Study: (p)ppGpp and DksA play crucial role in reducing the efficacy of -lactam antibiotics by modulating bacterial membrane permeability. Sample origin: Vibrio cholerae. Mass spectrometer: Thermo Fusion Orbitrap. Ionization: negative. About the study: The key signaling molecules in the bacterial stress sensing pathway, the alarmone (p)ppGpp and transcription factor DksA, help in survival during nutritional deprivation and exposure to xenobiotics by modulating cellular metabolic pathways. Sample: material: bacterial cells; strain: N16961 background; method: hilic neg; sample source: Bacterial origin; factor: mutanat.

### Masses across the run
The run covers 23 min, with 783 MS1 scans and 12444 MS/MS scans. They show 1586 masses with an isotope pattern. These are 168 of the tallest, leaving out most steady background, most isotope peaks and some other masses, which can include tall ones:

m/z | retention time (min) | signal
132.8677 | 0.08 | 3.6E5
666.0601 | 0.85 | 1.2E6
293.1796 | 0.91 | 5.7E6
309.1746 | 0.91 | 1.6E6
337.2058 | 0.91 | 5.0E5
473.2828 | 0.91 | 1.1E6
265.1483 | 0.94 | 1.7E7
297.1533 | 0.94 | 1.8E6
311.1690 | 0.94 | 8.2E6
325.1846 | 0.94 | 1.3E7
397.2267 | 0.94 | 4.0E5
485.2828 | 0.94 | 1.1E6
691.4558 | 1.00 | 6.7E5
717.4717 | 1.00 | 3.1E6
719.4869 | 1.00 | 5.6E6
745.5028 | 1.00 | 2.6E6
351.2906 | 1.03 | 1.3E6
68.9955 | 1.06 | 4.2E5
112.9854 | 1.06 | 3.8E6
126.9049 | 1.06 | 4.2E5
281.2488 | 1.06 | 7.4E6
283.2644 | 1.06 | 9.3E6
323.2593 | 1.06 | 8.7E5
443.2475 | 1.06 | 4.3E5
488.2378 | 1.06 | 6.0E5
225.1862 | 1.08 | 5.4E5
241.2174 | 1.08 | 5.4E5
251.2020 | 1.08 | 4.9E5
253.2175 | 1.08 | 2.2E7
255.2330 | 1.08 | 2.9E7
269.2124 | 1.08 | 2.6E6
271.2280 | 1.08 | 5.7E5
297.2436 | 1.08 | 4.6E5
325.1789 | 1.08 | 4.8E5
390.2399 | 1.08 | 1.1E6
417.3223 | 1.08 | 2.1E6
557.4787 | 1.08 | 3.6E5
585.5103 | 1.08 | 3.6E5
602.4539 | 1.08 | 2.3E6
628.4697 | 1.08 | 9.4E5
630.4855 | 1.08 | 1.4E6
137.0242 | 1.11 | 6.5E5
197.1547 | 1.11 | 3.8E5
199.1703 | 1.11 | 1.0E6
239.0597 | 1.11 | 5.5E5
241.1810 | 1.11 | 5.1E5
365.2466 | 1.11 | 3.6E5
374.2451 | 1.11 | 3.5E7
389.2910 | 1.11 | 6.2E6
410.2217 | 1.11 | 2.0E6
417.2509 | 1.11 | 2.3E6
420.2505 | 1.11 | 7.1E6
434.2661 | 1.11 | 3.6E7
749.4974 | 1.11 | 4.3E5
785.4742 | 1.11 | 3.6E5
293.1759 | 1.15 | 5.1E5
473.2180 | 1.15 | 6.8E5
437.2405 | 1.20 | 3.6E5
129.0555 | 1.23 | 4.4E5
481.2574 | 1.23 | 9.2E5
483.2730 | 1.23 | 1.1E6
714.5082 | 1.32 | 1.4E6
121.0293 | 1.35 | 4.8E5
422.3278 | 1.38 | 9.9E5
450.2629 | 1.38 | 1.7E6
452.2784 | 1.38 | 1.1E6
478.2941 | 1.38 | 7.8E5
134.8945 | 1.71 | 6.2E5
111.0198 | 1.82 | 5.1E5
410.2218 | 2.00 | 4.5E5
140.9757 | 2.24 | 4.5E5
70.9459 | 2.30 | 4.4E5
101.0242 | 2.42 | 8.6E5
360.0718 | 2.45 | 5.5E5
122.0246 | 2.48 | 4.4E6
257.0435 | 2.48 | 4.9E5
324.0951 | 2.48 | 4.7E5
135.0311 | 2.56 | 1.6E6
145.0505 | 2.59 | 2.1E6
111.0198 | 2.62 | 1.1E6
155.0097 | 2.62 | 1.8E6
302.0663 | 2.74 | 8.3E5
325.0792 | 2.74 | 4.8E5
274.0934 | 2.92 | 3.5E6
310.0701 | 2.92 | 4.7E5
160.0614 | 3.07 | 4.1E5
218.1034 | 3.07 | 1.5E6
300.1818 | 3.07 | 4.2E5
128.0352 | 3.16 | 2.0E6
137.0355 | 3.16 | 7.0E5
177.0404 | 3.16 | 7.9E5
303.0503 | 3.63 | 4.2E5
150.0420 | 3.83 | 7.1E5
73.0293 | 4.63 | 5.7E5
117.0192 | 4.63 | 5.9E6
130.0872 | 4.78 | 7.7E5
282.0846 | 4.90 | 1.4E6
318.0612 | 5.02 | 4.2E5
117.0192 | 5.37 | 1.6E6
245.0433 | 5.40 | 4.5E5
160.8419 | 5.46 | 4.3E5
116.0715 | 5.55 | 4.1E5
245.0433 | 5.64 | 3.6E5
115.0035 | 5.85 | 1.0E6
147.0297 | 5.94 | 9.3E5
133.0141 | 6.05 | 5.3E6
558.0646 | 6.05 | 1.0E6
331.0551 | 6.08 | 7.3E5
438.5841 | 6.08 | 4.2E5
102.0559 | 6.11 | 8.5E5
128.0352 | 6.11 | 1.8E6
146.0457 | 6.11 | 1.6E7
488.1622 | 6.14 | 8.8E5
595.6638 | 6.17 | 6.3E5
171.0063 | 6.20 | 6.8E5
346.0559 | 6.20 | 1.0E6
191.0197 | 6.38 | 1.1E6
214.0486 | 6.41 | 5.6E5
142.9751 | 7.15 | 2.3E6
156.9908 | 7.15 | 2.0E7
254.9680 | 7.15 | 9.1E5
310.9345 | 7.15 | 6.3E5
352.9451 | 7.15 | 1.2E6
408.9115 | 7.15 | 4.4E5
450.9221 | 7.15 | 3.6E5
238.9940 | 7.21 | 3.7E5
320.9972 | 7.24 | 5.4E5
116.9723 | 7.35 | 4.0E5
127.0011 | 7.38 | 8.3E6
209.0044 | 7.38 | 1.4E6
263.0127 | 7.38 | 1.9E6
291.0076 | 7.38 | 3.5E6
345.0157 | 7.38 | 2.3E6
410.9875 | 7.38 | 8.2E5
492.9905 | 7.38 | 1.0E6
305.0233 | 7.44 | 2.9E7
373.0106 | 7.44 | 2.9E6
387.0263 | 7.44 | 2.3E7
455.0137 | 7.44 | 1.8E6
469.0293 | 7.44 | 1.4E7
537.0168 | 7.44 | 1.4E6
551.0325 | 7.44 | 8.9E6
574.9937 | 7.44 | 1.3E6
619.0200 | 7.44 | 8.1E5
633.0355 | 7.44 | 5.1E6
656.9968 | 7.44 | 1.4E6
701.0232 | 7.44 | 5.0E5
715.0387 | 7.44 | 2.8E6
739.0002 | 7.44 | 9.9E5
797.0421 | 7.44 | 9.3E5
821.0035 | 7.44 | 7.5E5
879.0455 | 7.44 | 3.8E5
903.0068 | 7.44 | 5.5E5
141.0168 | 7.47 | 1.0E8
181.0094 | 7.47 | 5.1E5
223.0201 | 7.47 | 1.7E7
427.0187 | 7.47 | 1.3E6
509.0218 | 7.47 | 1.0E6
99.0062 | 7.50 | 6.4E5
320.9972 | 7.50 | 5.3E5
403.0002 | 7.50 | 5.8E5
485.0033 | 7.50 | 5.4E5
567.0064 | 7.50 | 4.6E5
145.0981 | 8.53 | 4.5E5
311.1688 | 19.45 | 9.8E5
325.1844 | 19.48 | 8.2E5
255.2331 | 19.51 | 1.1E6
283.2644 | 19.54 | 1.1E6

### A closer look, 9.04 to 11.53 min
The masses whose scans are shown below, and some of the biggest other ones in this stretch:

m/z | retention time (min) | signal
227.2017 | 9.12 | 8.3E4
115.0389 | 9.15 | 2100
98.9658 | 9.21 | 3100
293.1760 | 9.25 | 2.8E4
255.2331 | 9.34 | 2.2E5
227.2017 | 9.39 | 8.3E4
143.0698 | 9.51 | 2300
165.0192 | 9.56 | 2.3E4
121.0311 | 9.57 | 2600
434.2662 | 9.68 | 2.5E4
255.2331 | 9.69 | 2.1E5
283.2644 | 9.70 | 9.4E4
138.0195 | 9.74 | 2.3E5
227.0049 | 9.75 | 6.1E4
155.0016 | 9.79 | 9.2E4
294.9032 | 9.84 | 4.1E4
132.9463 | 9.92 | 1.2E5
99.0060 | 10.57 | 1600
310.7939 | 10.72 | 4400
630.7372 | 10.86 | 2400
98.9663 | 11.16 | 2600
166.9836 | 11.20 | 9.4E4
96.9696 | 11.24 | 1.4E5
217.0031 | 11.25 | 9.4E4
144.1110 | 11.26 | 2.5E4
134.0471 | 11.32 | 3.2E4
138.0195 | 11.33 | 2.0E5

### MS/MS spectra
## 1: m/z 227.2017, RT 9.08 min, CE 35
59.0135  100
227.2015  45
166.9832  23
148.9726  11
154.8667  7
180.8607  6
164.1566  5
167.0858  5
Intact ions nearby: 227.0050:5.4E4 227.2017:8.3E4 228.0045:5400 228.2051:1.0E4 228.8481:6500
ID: Ion C14H27O2-, likely [M-H]- of C14H28O2; structure open. Confidence 0.93.
Fragment ions:
- 227.2015: precursor
- 59.0135: C2H3O2-
Chance of each structure for C14H28O2 [M-H]-:
- Dodecyl acetate, CCCCCCCCCCCCOC(C)=O: 0.11
- Myristic acid, CCCCCCCCCCCCCC(=O)O: 0.10
- not listed: 0.79

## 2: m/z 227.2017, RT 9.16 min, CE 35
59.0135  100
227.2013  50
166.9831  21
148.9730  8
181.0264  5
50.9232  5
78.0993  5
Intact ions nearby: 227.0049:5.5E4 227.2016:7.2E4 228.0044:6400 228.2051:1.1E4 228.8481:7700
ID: Ion C14H27O2-, likely [M-H]- of C14H28O2; structure open. Confidence 0.94. Class: Fatty Acyls.
Fragment ions:
- 227.2013: precursor
- 59.0135: C2H3O2-
Chance of each structure for C14H28O2 [M-H]-:
- Dodecyl acetate, CCCCCCCCCCCCOC(C)=O: 0.11
- Myristic acid, CCCCCCCCCCCCCC(=O)O: 0.10
- not listed: 0.79

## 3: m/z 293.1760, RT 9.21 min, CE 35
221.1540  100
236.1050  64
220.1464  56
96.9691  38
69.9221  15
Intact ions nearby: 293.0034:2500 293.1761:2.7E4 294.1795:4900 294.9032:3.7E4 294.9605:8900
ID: Ion formula C17H25O4-; adduct and structure open. Confidence 1.00.
Fragment ions:
- 236.1050: C13H16O4-•
- 221.1540: C14H21O2- (loss of C3H4O2)
- 220.1464: C14H20O2-•

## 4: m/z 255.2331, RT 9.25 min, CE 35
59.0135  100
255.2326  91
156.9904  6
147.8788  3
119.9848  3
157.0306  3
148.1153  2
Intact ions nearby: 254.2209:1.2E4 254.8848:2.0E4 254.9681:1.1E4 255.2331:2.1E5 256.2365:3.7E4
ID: Ion C16H31O2-, likely [M-H]- of C16H32O2; structure open. Confidence 0.95.
Fragment ions:
- 255.2326: precursor
- 59.0135: C2H3O2-
Chance of each structure for C16H32O2 [M-H]-:
- Tetradecyl acetate, CCCCCCCCCCCCCCOC(C)=O: 0.13
- tetradecan-2-yl acetate, CCCCCCCCCCCCC(C)OC(C)=O: 0.03
- not listed: 0.84

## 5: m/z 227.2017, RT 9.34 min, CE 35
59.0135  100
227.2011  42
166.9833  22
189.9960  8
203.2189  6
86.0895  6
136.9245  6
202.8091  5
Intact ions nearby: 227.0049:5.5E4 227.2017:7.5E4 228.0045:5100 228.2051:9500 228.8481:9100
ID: Ion C14H27O2-, likely [M-H]- of C14H28O2; structure open. Confidence 0.91.
Fragment ions:
- 227.2011: precursor
- 59.0135: C2H3O2-
Chance of each structure for C14H28O2 [M-H]-:
- Dodecyl acetate, CCCCCCCCCCCCOC(C)=O: 0.15
- not listed: 0.85

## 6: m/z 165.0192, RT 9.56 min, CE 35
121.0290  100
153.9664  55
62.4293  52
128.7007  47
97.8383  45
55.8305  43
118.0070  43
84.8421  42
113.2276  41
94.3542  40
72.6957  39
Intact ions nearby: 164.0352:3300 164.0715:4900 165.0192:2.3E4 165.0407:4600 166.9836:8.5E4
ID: Ion C8H5O4-, likely [M-H]- of C8H6O4; structure open. Much of the strong signal is not assigned to this ion.

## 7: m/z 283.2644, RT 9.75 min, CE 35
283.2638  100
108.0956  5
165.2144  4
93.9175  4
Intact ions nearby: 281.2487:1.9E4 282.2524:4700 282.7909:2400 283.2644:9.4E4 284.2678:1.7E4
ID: Ion formula probably C18H35O2-.

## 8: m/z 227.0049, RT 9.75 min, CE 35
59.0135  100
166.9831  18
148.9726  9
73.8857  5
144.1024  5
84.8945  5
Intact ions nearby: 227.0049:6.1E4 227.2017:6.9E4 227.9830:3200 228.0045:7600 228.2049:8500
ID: Tentative formulas, best first: C6H11O5S2-, score 0.09. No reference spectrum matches. The spectrum may be mixed.

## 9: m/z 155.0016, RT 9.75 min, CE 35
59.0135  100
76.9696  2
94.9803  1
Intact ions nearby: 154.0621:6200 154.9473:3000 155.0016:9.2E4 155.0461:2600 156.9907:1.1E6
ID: Ion formula probably C3H7O5S-. This spectrum alone may not be enough to confirm it. Confidence 0.75.
Fragment ions:
- 59.0135: C2H3O2- (loss of CH4O3S)
Chance of each structure for C3H8O5S [M-H]-:
- LLQ, O=S(=O)(O)CC(O)CO: 0.39
- not listed: 0.61

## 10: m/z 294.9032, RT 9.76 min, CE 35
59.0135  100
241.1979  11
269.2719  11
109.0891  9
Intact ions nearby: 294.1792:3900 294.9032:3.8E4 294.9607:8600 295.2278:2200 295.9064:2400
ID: Reads as salt cluster ion (C4H6O8ClK2-). A better scan would help confirm this. Confidence 0.95.

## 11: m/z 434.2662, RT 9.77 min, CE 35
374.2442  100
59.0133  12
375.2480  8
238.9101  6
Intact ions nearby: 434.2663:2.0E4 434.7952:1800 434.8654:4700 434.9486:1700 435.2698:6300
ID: Ion C23H36N3O5-, likely [M+CH3COO]- of C21H33N3O3; structure open. Confidence 0.78. Class: Benzene and substituted derivatives.
Fragment ions:
- 374.2442: C21H32N3O3- (loss of C2H4O2)
- 59.0133: C2H3O2-
Chance of each structure for C21H33N3O3 [M+CH3COO]-:
- CC(C)(C)C(=O)Nc1cc(NC(=O)C(C)(C)C)cc(NC(=O)C(C)(C)C)c1: 0.42
- N-[3,5-bis(3-methylbutanoylamino)phenyl]-3-methylbutanamide, CC(C)CC(=O)Nc1cc(NC(=O)CC(C)C)cc(NC(=O)CC(C)C)c1: 0.04
- not listed: 0.54

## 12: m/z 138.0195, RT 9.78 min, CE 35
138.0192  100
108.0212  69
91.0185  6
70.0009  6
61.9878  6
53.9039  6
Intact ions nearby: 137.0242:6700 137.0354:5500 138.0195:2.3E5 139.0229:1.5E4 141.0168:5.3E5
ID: Ion C6H4NO3-, likely [M-H]- of C6H5NO3; structure open.

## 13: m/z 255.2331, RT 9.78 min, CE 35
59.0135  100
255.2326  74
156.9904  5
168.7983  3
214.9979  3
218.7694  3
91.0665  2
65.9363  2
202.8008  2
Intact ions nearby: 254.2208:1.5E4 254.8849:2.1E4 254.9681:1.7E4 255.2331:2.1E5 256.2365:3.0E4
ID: Ion C16H31O2-, likely [M-H]- of C16H32O2; structure open. Confidence 0.82.
Fragment ions:
- 255.2326: precursor
- 59.0135: C2H3O2-
Chance of each structure for C16H32O2 [M-H]-:
- Tetradecyl acetate, CCCCCCCCCCCCCCOC(C)=O: 0.13
- not listed: 0.87

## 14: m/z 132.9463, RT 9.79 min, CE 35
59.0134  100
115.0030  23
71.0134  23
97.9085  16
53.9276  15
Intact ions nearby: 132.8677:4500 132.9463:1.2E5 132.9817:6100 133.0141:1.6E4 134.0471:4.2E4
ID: Precursor loses H2O + NH3 to 97.9085. Formula: undetermined. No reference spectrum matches.

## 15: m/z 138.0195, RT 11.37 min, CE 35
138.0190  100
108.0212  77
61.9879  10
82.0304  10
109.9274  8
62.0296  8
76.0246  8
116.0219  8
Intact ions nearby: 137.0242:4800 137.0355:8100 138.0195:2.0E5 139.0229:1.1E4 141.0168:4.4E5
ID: Ion formula C6H4NO3-; adduct and structure open. A better scan would help confirm this.

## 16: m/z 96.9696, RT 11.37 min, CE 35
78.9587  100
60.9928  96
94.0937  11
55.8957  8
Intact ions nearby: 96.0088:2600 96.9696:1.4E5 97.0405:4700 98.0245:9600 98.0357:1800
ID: Ion CH2ClO3-, likely [M-H]- of CH3ClO3; structure open. A better scan would help confirm this. Confidence 0.77.
Fragment ions:
- 78.9587: CClO2- (loss of H2O)
- 60.9928: CHO3- (loss of HCl)
Chance of each structure:
- chloromethanetriol, OC(O)(O)Cl as [M-H]-: 0.28
- Carbonic acid, O=C(O)O as [M+Cl]-: 0.04
- not listed: 0.68

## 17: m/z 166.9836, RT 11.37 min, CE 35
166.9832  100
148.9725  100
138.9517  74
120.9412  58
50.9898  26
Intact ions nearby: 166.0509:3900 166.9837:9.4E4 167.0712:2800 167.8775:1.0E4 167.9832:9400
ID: Likely inorganic or metal-containing ion. Confidence 0.65.

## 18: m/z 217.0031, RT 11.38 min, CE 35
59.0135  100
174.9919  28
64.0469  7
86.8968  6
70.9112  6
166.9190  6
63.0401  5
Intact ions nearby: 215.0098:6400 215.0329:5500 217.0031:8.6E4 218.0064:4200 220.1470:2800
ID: Precursor loses C2H2O to 174.9919. Tentative formulas, best first: C4H11O6P2-, score 0.09. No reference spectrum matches.

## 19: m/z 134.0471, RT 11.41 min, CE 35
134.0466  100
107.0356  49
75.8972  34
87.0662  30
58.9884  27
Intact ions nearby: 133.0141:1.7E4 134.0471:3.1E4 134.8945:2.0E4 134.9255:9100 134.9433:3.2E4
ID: Ion formula probably C5H4N5-. A better scan would help confirm this.

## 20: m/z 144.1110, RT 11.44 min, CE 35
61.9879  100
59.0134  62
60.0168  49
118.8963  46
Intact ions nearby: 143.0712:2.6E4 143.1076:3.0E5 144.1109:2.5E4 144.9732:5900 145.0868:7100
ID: Ion formula probably C8H15O2-. What was isolated is the M+1 isotope of that ion.

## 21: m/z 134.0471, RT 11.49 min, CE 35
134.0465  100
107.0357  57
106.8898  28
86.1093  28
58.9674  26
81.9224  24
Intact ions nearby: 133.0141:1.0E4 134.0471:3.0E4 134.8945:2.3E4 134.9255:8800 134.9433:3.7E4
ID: Ion formula C5H4N5-; adduct and structure open. A better scan would help confirm this.

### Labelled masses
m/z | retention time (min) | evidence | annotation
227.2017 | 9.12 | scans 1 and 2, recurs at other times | probably C14H28O2 [M-H]- (perhaps background, or a peak's tail)
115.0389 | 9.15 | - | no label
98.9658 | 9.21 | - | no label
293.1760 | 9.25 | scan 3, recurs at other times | C17H25O4- (perhaps background, or a peak's tail)
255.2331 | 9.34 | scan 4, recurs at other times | probably C16H32O2 [M-H]- (perhaps background, or a peak's tail)
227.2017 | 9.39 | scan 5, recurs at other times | probably C14H28O2 [M-H]- (perhaps background, or a peak's tail)
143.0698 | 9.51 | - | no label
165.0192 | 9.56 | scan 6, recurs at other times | probably C8H6O4 [M-H]- (the spectrum may be mixed) (perhaps background, or a peak's tail)
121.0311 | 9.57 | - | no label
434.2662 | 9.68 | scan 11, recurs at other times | probably C21H33N3O3 [M+CH3COO]- (perhaps background, or a peak's tail)
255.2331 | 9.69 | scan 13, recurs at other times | probably C16H32O2 [M-H]- (perhaps background, or a peak's tail)
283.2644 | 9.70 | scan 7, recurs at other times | tentatively C18H35O2- (perhaps background, or a peak's tail)
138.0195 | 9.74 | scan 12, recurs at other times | probably C6H5NO3 [M-H]- (perhaps background, or a peak's tail)
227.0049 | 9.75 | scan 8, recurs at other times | no label (perhaps background, or a peak's tail)
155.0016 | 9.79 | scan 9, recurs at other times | tentatively C3H7O5S- (perhaps background, or a peak's tail)
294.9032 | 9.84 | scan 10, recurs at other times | probably a salt cluster ion (perhaps background, or a peak's tail)
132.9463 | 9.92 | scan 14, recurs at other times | no label (perhaps background, or a peak's tail)
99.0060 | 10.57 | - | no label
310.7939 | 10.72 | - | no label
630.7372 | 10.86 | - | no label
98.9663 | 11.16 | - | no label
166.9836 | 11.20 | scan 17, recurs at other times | probably an inorganic or metal-containing ion (perhaps background, or a peak's tail)
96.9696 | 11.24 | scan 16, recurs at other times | probably CH3ClO3 [M-H]- (perhaps background, or a peak's tail)
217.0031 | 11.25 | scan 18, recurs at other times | no label (perhaps background, or a peak's tail)
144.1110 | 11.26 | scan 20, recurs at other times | perhaps an isotope peak of C8H15O2- (perhaps background, or a peak's tail)
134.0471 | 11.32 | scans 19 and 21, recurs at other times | tentatively C5H4N5- (perhaps background, or a peak's tail)
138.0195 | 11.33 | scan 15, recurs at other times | probably C6H4NO3- (perhaps background, or a peak's tail)